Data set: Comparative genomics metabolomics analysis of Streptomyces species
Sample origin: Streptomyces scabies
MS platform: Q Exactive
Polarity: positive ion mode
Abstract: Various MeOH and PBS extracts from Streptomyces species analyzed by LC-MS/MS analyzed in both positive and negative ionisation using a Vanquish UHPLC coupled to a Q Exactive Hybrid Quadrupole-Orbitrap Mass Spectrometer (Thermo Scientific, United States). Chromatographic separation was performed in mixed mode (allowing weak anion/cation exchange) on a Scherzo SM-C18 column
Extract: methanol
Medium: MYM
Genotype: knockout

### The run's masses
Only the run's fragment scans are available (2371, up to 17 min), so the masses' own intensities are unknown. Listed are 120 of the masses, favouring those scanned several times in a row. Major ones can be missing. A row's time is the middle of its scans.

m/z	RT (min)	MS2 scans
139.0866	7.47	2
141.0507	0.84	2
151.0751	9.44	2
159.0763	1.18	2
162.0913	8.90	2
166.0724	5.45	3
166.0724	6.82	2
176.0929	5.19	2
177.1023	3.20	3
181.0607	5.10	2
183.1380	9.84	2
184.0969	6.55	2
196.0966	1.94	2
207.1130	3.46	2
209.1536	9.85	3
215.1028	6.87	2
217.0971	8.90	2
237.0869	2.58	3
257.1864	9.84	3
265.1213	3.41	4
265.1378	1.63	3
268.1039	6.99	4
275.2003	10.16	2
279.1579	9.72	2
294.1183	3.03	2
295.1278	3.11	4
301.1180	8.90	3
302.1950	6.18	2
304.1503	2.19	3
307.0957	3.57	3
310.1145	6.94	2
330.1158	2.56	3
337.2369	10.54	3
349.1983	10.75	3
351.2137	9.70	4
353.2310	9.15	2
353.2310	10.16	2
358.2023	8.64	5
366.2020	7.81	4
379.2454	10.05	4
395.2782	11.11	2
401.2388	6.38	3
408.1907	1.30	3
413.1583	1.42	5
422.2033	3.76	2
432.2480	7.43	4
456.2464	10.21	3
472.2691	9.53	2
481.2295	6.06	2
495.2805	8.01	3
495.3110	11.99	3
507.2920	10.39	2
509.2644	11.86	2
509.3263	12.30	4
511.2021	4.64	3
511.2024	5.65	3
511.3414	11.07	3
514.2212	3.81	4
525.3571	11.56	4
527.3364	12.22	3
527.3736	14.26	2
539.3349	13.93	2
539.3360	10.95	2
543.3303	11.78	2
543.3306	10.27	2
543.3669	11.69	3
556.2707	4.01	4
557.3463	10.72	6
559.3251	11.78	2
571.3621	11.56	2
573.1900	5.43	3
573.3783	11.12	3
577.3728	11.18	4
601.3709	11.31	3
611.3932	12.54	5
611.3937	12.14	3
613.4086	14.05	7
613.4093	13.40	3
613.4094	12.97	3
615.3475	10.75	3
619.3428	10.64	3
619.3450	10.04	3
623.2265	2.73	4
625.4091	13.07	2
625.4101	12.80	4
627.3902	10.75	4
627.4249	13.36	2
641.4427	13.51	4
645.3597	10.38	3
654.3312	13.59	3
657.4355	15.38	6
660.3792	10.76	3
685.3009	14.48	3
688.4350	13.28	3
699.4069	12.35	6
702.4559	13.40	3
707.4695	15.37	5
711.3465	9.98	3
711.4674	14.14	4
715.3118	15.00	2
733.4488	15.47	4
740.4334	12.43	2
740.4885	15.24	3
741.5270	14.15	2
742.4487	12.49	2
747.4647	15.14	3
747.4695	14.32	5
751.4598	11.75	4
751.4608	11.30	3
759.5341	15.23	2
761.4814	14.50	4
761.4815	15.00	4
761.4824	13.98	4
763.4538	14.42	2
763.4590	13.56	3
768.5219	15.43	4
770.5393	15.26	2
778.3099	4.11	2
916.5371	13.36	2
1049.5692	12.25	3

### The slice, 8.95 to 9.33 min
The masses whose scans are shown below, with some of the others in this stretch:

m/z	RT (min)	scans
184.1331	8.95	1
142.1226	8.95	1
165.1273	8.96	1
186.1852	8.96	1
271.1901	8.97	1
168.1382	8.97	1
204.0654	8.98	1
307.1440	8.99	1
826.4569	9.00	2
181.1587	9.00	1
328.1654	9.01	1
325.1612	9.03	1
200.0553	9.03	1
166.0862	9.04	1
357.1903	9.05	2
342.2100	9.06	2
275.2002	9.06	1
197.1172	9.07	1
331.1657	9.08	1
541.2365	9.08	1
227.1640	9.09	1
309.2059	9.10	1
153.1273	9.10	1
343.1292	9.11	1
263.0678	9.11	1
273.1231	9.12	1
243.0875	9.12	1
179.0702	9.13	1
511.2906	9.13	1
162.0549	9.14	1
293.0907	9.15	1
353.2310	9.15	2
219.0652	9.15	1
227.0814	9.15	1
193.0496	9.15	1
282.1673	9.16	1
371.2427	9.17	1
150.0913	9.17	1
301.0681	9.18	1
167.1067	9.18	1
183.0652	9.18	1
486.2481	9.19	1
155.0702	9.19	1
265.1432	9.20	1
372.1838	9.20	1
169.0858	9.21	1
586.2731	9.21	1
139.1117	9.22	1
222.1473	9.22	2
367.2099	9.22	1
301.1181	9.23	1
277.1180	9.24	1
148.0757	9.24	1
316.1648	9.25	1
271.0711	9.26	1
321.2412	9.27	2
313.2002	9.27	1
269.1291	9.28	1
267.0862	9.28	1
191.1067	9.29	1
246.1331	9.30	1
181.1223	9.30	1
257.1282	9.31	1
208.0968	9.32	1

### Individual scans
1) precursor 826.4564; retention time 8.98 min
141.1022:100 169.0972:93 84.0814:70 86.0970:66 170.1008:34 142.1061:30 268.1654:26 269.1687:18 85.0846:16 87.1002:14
Fragments with one fitting formula: 169.0972 C8H13N2O2+, 141.1022 C7H13N2O+, 86.0970 C5H12N+, 84.0814 C5H10N+. Commonly read as 86.0970 (leucine or isoleucine immonium), 84.0814 (lysine or pipecolate immonium), though other structures fit.

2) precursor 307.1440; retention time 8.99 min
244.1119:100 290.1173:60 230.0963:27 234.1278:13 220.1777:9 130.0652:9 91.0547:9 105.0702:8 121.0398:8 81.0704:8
Ion formula C19H19N2O2+; adduct and structure open. Estimated probability 1.00.
Fragment ions: 290.1173 C19H16NO2+ loss of NH3; 244.1119 C18H14N+ loss of CH5NO2; 234.1278 C17H16N+ loss of C2H3NO2; 230.0963 C17H12N+ loss of C2H7NO2; 130.0652 C9H8N+; 121.0398 C6H5N2O+; 105.0702 C8H9+; 91.0547 C7H7+; 81.0704 C6H9+

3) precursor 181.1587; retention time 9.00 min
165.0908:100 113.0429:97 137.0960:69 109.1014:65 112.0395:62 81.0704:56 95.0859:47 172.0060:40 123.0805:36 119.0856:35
Fragments with one fitting formula: 137.0960 C9H13O+, 123.0805 C8H11O+, 109.1014 C8H13+, 95.0859 C7H11+, 81.0704 C6H9+.

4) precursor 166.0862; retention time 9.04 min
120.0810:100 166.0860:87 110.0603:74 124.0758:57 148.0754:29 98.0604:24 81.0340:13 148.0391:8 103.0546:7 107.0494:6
Ion C9H12NO2+, likely [M+H]+ of C9H11NO2; structure open. Estimated probability 0.72.
Fragment ions: 166.0860 precursor; 148.0754 C9H10NO+ loss of H2O; 124.0758 C7H10NO+ loss of C2H2O; 120.0810 C8H10N+ loss of CH2O2; 110.0603 C6H8NO+ loss of C3H4O; 107.0494 C7H7O+ loss of C2H5NO; 103.0546 C8H7+ loss of CH5NO2; 98.0604 C5H8NO+ loss of C4H4O; 81.0340 C5H5O+ loss of C4H7NO

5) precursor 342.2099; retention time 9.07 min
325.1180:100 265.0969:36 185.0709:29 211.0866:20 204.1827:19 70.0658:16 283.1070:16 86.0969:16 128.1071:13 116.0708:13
Fragments with one fitting formula: 128.1071 C7H14NO+, 116.0708 C5H10NO2+, 86.0969 C5H12N+, 70.0658 C4H8N+. Commonly read as 86.0969 (leucine or isoleucine immonium), 70.0658 (proline immonium), though other structures fit.

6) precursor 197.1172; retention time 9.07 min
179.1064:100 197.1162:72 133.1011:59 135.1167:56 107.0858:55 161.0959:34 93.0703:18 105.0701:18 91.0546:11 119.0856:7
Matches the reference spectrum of Loliolide. Formula C11H16O3, ion [M+H]+, structure C1C(O)CC2(C)OC(=O)C=C2C1(C)C.
Fragment ions: 197.1162 precursor; 179.1064 C11H15O2+ loss of H2O; 161.0959 C11H13O+ loss of 2 H2O; 135.1167 C10H15+ loss of CH2O3; 133.1011 C10H13+ loss of CH2O2 + H2O; 119.0856 C9H11+ loss of C2H6O3; 107.0858 C8H11+ loss of C3H6O3; 105.0701 C8H9+ loss of C3H8O3; 93.0703 C7H9+; 91.0546 C7H7+

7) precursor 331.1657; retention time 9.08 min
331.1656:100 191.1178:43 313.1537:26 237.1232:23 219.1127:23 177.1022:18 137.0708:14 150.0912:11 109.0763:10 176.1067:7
Ion C18H23N2O4+, likely [M+H]+ of C18H22N2O4; structure open. Estimated probability 0.75.
Fragment ions: 331.1656 precursor; 237.1232 C12H17N2O3+ loss of C6H6O; 219.1127 C12H15N2O2+; 191.1178 C11H15N2O+; 177.1022 C10H13N2O+; 176.1067 C11H14NO+; 150.0912 C9H12NO+; 137.0708 C7H9N2O+; 109.0763 C6H9N2+

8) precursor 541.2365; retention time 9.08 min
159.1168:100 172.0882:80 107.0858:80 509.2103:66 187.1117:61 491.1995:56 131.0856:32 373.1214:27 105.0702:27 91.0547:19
Best ion formula, uncertain: C29H37N2O6S+. Estimated probability 0.64.
Fragment ions: 509.2103 C28H33N2O5S+ loss of CH4O; 491.1995 C28H31N2O4S+; 373.1214 C19H21N2O4S+; 187.1117 C13H15O+; 172.0882 C12H12O+•; 159.1168 C12H15+; 131.0856 C10H11+; 107.0858 C8H11+; 105.0702 C8H9+; 91.0547 C7H7+

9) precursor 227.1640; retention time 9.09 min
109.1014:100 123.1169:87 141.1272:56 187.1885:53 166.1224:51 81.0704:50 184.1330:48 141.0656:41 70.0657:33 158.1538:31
Fragments with one fitting formula: 141.1272 C9H17O+, 123.1169 C9H15+, 109.1014 C8H13+, 81.0704 C6H9+.

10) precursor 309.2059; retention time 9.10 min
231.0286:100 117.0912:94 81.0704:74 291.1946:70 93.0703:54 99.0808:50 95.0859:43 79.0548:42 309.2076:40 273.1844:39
Neutral losses: 2 H2O to 273.1844. Fragments with one fitting formula: 117.0912 C6H13O2+, 99.0808 C6H11O+, 95.0859 C7H11+, 93.0703 C7H9+, 81.0704 C6H9+, 79.0548 C6H7+.

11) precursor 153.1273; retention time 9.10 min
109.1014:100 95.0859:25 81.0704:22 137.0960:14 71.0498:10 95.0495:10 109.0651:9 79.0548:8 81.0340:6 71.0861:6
Ion formula C10H17O+; adduct and structure open. Estimated probability 1.00.
Fragment ions: 137.0960 C9H13O+ loss of CH4; 109.1014 C8H13+ loss of C2H4O; 109.0651 C7H9O+ loss of C3H8; 95.0859 C7H11+ loss of C3H6O; 95.0495 C6H7O+ loss of C4H10; 81.0704 C6H9+ loss of C4H8O; 81.0340 C5H5O+ loss of C5H12; 79.0548 C6H7+ loss of C4H10O; 71.0861 C5H11+ loss of C5H6O; 71.0498 C4H7O+ loss of C6H10

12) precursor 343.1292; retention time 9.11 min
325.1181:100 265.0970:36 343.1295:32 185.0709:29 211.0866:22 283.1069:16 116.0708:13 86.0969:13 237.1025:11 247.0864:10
Best ion formula, uncertain: C18H19N2O5+. Estimated probability 0.62.
Fragment ions: 343.1295 precursor; 325.1181 C18H17N2O4+ loss of H2O; 265.0970 C16H13N2O2+ loss of C2H6O3; 247.0864 C16H11N2O+; 237.1025 C15H13N2O+; 211.0866 C13H11N2O+; 185.0709 C11H9N2O+; 116.0708 C5H10NO2+; 86.0969 C5H12N+

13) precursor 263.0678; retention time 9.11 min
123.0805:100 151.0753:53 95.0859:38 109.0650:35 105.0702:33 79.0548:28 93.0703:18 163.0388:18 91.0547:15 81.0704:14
Best ion formula, uncertain: C10H16O6P+. Estimated probability 0.51.
Fragment ions: 163.0388 C9H7O3+; 151.0753 C9H11O2+; 123.0805 C8H11O+; 109.0650 C7H9O+; 105.0702 C8H9+; 95.0859 C7H11+; 93.0703 C7H9+; 91.0547 C7H7+; 81.0704 C6H9+; 79.0548 C6H7+
Possible structures for C10H15O6P [M+H]+ (probability): COP1(=O)OCC2COC(=O)C2=C(C(C)C)O1, p=0.13; CCCC1=C2C(=O)OCC2COP(=O)(OC)O1, p=0.03; other, p=0.84

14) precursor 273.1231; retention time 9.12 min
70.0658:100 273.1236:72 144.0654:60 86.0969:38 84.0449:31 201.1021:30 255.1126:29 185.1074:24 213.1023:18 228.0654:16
Best ion formula, uncertain: C15H17N2O3+. This scan alone may not settle the call. Estimated probability 0.90.
Fragment ions: 273.1236 precursor; 255.1126 C15H15N2O2+ loss of H2O; 228.0654 C13H10NO3+ loss of C2H7N; 213.1023 C13H13N2O+ loss of C2H4O2; 201.1021 C12H13N2O+ loss of C3H4O2; 185.1074 C12H13N2+ loss of C3H4O3; 144.0654 C6H10NO3+; 86.0969 C5H12N+; 84.0449 C4H6NO+; 70.0658 C4H8N+

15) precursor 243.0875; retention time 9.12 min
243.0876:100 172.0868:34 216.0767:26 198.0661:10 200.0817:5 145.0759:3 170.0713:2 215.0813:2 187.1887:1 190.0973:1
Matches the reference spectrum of lumichrome. Formula C12H10N4O2, ion [M+H]+, structure Cc1cc2nc3nc(O)nc(O)c3nc2cc1C.
Fragment ions: 243.0876 precursor; 216.0767 C11H10N3O2+ loss of HCN; 200.0817 C11H10N3O+ loss of HNCO; 198.0661 C11H8N3O+ loss of CH3NO; 172.0868 C10H10N3+ loss of C2HNO2; 170.0713 C10H8N3+ loss of C2H3NO2; 145.0759 C9H9N2+ loss of C3H2N2O2

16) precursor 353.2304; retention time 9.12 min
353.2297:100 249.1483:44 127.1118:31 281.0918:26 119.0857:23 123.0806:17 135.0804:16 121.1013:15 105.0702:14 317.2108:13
Neutral losses: 2 H2O to 317.2108. Fragments with one fitting formula: 135.0804 C9H11O+, 127.1118 C8H15O+, 123.0806 C8H11O+, 121.1013 C9H13+, 119.0857 C9H11+, 105.0702 C8H9+.

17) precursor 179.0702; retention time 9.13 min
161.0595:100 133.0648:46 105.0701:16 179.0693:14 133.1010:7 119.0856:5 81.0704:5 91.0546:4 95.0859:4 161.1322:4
Ion C10H11O3+, likely [M+H]+ of C10H10O3; structure open. Estimated probability 0.93.
Fragment ions: 179.0693 precursor; 161.0595 C10H9O2+ loss of H2O; 133.0648 C9H9O+ loss of CH2O2; 105.0701 C8H9+ loss of C2H2O3; 91.0546 C7H7+ loss of C3H4O3; 81.0704 C6H9+ loss of C4H2O3

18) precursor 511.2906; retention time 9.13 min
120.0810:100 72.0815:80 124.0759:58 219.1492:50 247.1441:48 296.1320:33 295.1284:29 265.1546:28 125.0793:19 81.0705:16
Ion C28H39N4O5+, likely [M+H]+ of C28H38N4O5; structure open. Estimated probability 0.75.
Fragment ions: 295.1284 C14H19N2O5+; 265.1546 C14H21N2O3+; 247.1441 C14H19N2O2+; 219.1492 C13H19N2O+; 124.0759 C7H10NO+; 120.0810 C8H10N+; 81.0705 C6H9+; 72.0815 C4H10N+
Possible structures for C28H38N4O5 [M+H]+ (probability): Bilaid A, CC(C)C(NC(=O)C(N)Cc1ccccc1)C(=O)NC(C(=O)NC(Cc1ccccc1)C(=O)O)C(C)C, p=0.20; CC(C)C(N)C(=O)NC(Cc1ccccc1)C(=O)NC(C(=O)NC(Cc1ccccc1)C(=O)O)C(C)C (in silico), p=0.04; other, p=0.76

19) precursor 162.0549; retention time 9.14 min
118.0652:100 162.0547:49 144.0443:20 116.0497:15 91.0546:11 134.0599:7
Neutral formula C9H7NO2 ([M+H]+); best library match Indole-3-carboxylic acid, SMILES O=C(O)c1c[nH]c2ccccc12.
Fragment ions: 162.0547 precursor; 144.0443 C9H6NO+ loss of H2O; 134.0599 C8H8NO+ loss of CO; 118.0652 C8H8N+ loss of CO2; 116.0497 C8H6N+ loss of CH2O2; 91.0546 C7H7+ loss of C2HNO2

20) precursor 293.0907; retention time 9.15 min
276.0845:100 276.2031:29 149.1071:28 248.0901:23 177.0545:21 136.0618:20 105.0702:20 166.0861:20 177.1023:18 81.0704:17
Fragments with one fitting formula: 149.1071 C9H13N2+, 136.0618 C5H6N5+, 105.0702 C8H9+, 81.0704 C6H9+. Commonly read as 136.0618 (protonated adenine), though other structures fit.

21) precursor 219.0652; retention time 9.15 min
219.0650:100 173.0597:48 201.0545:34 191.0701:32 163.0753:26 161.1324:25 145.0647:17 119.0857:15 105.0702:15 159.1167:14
Ion C12H11O4+, likely [M+H]+ of C12H10O4; structure open. Estimated probability 0.84.
Fragment ions: 219.0650 precursor; 201.0545 C12H9O3+ loss of H2O; 191.0701 C11H11O3+ loss of CO; 173.0597 C11H9O2+ loss of CH2O2; 163.0753 C10H11O2+ loss of C2O2; 145.0647 C10H9O+ loss of C2H2O3; 119.0857 C9H11+ loss of C3O4; 105.0702 C8H9+
Possible structures for C12H10O4 [M+H]+ (probability): Orthosporinin, CC=Cc1cc2cc(O)cc(O)c2c(=O)o1, p=0.11; other, p=0.89

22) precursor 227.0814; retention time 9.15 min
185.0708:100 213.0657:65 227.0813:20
[M+H]+ of C13H10N2O2; best candidate, uncertain: methyl 9H-pyrido[3,4-b]indole-3-carboxylate, COC(=O)c1cc2c(cn1)[nH]c1ccccc12. Estimated probability 0.63.
Fragment ions: 227.0813 precursor; 213.0657 C12H9N2O2+ loss of CH2; 185.0708 C11H9N2O+ loss of C2H2O
Possible structures for C13H10N2O2 [M+H]+ (probability): methyl 9H-pyrido[3,4-b]indole-3-carboxylate, COC(=O)c1cc2c(cn1)[nH]c1ccccc12, p=0.63; COC(=O)c1nccc2c1[nH]c1ccccc12, p=0.12; other, p=0.25

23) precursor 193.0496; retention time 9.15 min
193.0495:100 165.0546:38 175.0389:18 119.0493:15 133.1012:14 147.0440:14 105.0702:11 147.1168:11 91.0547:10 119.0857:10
Ion formula C10H9O4+; adduct and structure open. Estimated probability 1.00.
Fragment ions: 193.0495 precursor; 175.0389 C10H7O3+ loss of H2O; 165.0546 C9H9O3+ loss of CO; 147.0440 C9H7O2+ loss of CH2O2; 119.0493 C8H7O+ loss of C2H2O3; 105.0702 C8H9+ loss of C2O4; 91.0547 C7H7+

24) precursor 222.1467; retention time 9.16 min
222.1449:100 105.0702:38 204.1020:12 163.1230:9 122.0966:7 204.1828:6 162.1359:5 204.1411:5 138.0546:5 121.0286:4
Fragments with one fitting formula: 163.1230 C10H15N2+.

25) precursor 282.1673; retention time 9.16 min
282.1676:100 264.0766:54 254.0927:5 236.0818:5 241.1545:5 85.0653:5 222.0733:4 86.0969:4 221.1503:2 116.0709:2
Fragments with one fitting formula: 86.0969 C5H12N+, 85.0653 C5H9O+.

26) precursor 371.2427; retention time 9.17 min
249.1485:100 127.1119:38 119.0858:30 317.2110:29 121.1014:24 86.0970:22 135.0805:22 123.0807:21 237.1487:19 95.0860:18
Neutral losses: 3 H2O to 317.2110. Fragments with one fitting formula: 135.0805 C9H11O+, 127.1119 C8H15O+, 123.0807 C8H11O+, 121.1014 C9H13+, 119.0858 C9H11+, 95.0860 C7H11+, 86.0970 C5H12N+. Commonly read as 86.0970 (leucine or isoleucine immonium), though other structures fit.

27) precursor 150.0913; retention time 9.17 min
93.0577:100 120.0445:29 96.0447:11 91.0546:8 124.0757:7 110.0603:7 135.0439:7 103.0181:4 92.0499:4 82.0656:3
Ion formula C9H12NO+; adduct and structure open. Estimated probability 1.00.
Fragment ions: 124.0757 C7H10NO+ loss of C2H2; 120.0445 C7H6NO+ loss of C2H6; 110.0603 C6H8NO+ loss of C3H4; 96.0447 C5H6NO+ loss of C4H6; 93.0577 C6H7N+•; 91.0546 C7H7+ loss of C2H5NO

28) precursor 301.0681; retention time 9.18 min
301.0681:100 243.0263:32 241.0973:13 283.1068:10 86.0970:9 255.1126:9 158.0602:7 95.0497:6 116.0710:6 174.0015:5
Fragments with one fitting formula: 116.0710 C5H10NO2+, 95.0497 C6H7O+, 86.0970 C5H12N+. Commonly read as 86.0970 (leucine or isoleucine immonium), though other structures fit.

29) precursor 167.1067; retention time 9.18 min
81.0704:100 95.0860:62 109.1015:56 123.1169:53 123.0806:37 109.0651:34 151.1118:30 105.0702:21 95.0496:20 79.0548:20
Ion C10H15O2+, likely [M+H]+ of C10H14O2; structure open. Estimated probability 0.75.
Fragment ions: 123.1169 C9H15+ loss of CO2; 123.0806 C8H11O+ loss of C2H4O; 109.1015 C8H13+ loss of C2H2O2; 109.0651 C7H9O+ loss of C3H6O; 105.0702 C8H9+ loss of C2H6O2; 95.0860 C7H11+ loss of C3H4O2; 95.0496 C6H7O+ loss of C4H8O; 81.0704 C6H9+ loss of C4H6O2; 79.0548 C6H7+ loss of C4H8O2

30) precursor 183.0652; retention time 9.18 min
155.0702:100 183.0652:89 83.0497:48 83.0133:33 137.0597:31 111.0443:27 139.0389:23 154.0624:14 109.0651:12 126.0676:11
Ion C9H11O4+, likely [M+H]+ of C9H10O4; structure open. Estimated probability 0.96.
Fragment ions: 183.0652 precursor; 155.0702 C8H11O3+ loss of CO; 154.0624 C8H10O3+•; 139.0389 C7H7O3+ loss of C2H4O; 137.0597 C8H9O2+ loss of CH2O2; 111.0443 C6H7O2+ loss of C3H4O2; 109.0651 C7H9O+ loss of C2H2O3; 83.0497 C5H7O+; 83.0133 C4H3O2+

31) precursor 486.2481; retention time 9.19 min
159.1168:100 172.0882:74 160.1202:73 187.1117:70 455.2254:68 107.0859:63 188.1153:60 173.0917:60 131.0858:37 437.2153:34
Best ion formula, uncertain: C27H36NO7+. Estimated probability 0.56.
Fragment ions: 187.1117 C13H15O+; 172.0882 C12H12O+•; 159.1168 C12H15+; 131.0858 C10H11+; 107.0859 C8H11+

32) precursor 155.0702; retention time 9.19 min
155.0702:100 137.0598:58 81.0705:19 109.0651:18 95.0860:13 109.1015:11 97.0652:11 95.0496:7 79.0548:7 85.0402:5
Ion formula C8H11O3+; adduct and structure open. Estimated probability 0.99.
Fragment ions: 155.0702 precursor; 137.0598 C8H9O2+ loss of H2O; 109.0651 C7H9O+ loss of CH2O2; 97.0652 C6H9O+ loss of C2H2O2; 95.0496 C6H7O+ loss of C2H4O2; 81.0705 C6H9+ loss of C2H2O3; 79.0548 C6H7+ loss of C2H4O3

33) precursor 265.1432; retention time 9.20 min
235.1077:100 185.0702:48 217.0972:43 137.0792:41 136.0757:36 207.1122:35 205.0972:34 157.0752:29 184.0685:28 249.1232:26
Ion formula C15H21O4+; adduct and structure open. This scan alone may not settle the call. Some main peaks are unassigned, so the spectrum may be mixed.

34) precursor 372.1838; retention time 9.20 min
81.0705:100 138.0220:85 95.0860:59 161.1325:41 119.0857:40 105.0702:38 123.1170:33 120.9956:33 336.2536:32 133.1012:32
Best ion formula, uncertain: C18H30NO5S+. Another ion of the same compound would help confirm this. Estimated probability 0.87.
Fragment ions: 161.1325 C12H17+; 138.0220 C3H8NO3S+; 133.1012 C10H13+; 123.1170 C9H15+; 120.9956 C3H5O3S+; 119.0857 C9H11+; 105.0702 C8H9+; 95.0860 C7H11+; 81.0705 C6H9+

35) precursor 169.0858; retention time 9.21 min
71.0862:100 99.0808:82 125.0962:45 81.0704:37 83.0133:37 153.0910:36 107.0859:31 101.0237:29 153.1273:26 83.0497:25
Ion C9H13O3+, likely [M+H]+ of C9H12O3; structure open. Estimated probability 0.84.
Fragment ions: 125.0962 C8H13O+ loss of CO2; 107.0859 C8H11+ loss of CH2O3; 101.0237 C4H5O3+ loss of C5H8; 99.0808 C6H11O+ loss of C3H2O2; 83.0497 C5H7O+ loss of C4H6O2; 83.0133 C4H3O2+ loss of C5H10O; 81.0704 C6H9+ loss of C3H4O3; 71.0862 C5H11+ loss of C4H2O3

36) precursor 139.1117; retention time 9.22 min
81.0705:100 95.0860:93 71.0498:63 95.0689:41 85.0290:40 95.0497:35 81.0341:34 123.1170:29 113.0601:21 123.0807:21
Ion formula C9H15O+; adduct and structure open. Estimated probability 0.99.
Fragment ions: 123.0807 C8H11O+ loss of CH4; 95.0860 C7H11+ loss of C2H4O; 95.0497 C6H7O+ loss of C3H8; 81.0705 C6H9+ loss of C3H6O; 81.0341 C5H5O+ loss of C4H10; 71.0498 C4H7O+ loss of C5H8

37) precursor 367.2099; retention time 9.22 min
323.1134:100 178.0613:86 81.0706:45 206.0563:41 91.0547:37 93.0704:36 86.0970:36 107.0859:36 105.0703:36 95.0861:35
Fragments with one fitting formula: 107.0859 C8H11+, 105.0703 C8H9+, 95.0861 C7H11+, 93.0704 C7H9+, 91.0547 C7H7+, 86.0970 C5H12N+, 81.0706 C6H9+. Commonly read as 91.0547 (benzyl or tropylium), 86.0970 (leucine or isoleucine immonium), though other structures fit.

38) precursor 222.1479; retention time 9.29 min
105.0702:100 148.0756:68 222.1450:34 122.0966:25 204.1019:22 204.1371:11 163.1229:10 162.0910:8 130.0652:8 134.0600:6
Ion formula C13H20NO2+; adduct and structure open. Estimated probability 1.00. Class: Fatty Acyls.
Fragment ions: 162.0910 C10H12NO+ loss of C3H8O; 148.0756 C9H10NO+ loss of C4H10O; 134.0600 C8H8NO+ loss of C5H12O; 122.0966 C8H12N+; 105.0702 C8H9+

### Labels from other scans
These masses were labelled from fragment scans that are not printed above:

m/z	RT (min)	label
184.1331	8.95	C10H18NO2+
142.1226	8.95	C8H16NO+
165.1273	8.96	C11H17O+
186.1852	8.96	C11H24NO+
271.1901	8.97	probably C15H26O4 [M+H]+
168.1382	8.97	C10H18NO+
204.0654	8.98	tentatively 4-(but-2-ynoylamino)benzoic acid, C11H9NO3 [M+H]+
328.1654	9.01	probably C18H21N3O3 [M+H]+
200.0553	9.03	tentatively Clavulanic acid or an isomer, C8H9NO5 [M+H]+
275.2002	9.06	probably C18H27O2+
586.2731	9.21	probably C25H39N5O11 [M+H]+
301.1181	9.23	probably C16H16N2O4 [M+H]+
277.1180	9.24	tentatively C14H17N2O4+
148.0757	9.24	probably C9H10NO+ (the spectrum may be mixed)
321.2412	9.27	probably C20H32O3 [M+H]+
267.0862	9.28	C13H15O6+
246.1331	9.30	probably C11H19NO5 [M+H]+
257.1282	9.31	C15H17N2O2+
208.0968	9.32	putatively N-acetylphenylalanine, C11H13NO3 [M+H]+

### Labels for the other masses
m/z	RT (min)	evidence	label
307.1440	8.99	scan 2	C19H19N2O2+
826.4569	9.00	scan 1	unlabelled
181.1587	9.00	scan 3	unlabelled
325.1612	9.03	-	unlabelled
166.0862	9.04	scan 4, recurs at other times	probably C9H11NO2 [M+H]+ (perhaps background, or a peak's tail)
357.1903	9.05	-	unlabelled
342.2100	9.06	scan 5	unlabelled
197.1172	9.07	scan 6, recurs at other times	putatively Loliolide, C11H16O3 [M+H]+ (perhaps background, or a peak's tail)
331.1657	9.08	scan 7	probably C18H22N2O4 [M+H]+
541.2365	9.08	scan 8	tentatively C29H37N2O6S+
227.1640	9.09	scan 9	unlabelled
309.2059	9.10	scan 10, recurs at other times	unlabelled (perhaps background, or a peak's tail)
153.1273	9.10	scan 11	C10H17O+
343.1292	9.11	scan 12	tentatively C18H19N2O5+
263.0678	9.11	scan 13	tentatively C10H16O6P+
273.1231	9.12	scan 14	tentatively C15H17N2O3+
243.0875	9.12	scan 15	putatively lumichrome, C12H10N4O2 [M+H]+
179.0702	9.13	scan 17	probably C10H10O3 [M+H]+
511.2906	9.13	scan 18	probably C28H38N4O5 [M+H]+
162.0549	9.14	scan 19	putatively Indole-3-carboxylic acid, C9H7NO2 [M+H]+
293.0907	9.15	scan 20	unlabelled
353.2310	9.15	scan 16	unlabelled
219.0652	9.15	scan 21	probably C12H10O4 [M+H]+
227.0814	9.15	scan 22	tentatively methyl 9H-pyrido[3,4-b]indole-3-carboxylate, C13H10N2O2 [M+H]+
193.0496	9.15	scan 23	C10H9O4+
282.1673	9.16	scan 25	unlabelled
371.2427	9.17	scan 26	unlabelled
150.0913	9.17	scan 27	C9H12NO+
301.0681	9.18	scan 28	unlabelled
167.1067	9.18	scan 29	probably C10H14O2 [M+H]+
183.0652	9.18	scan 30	probably C9H10O4 [M+H]+
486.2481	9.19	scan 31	tentatively C27H36NO7+
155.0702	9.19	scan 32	C8H11O3+
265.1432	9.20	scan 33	probably C15H21O4+ (the spectrum may be mixed)
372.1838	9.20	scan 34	tentatively C18H30NO5S+
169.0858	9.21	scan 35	probably C9H12O3 [M+H]+
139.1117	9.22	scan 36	C9H15O+
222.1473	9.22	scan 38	C13H20NO2+
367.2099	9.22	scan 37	unlabelled
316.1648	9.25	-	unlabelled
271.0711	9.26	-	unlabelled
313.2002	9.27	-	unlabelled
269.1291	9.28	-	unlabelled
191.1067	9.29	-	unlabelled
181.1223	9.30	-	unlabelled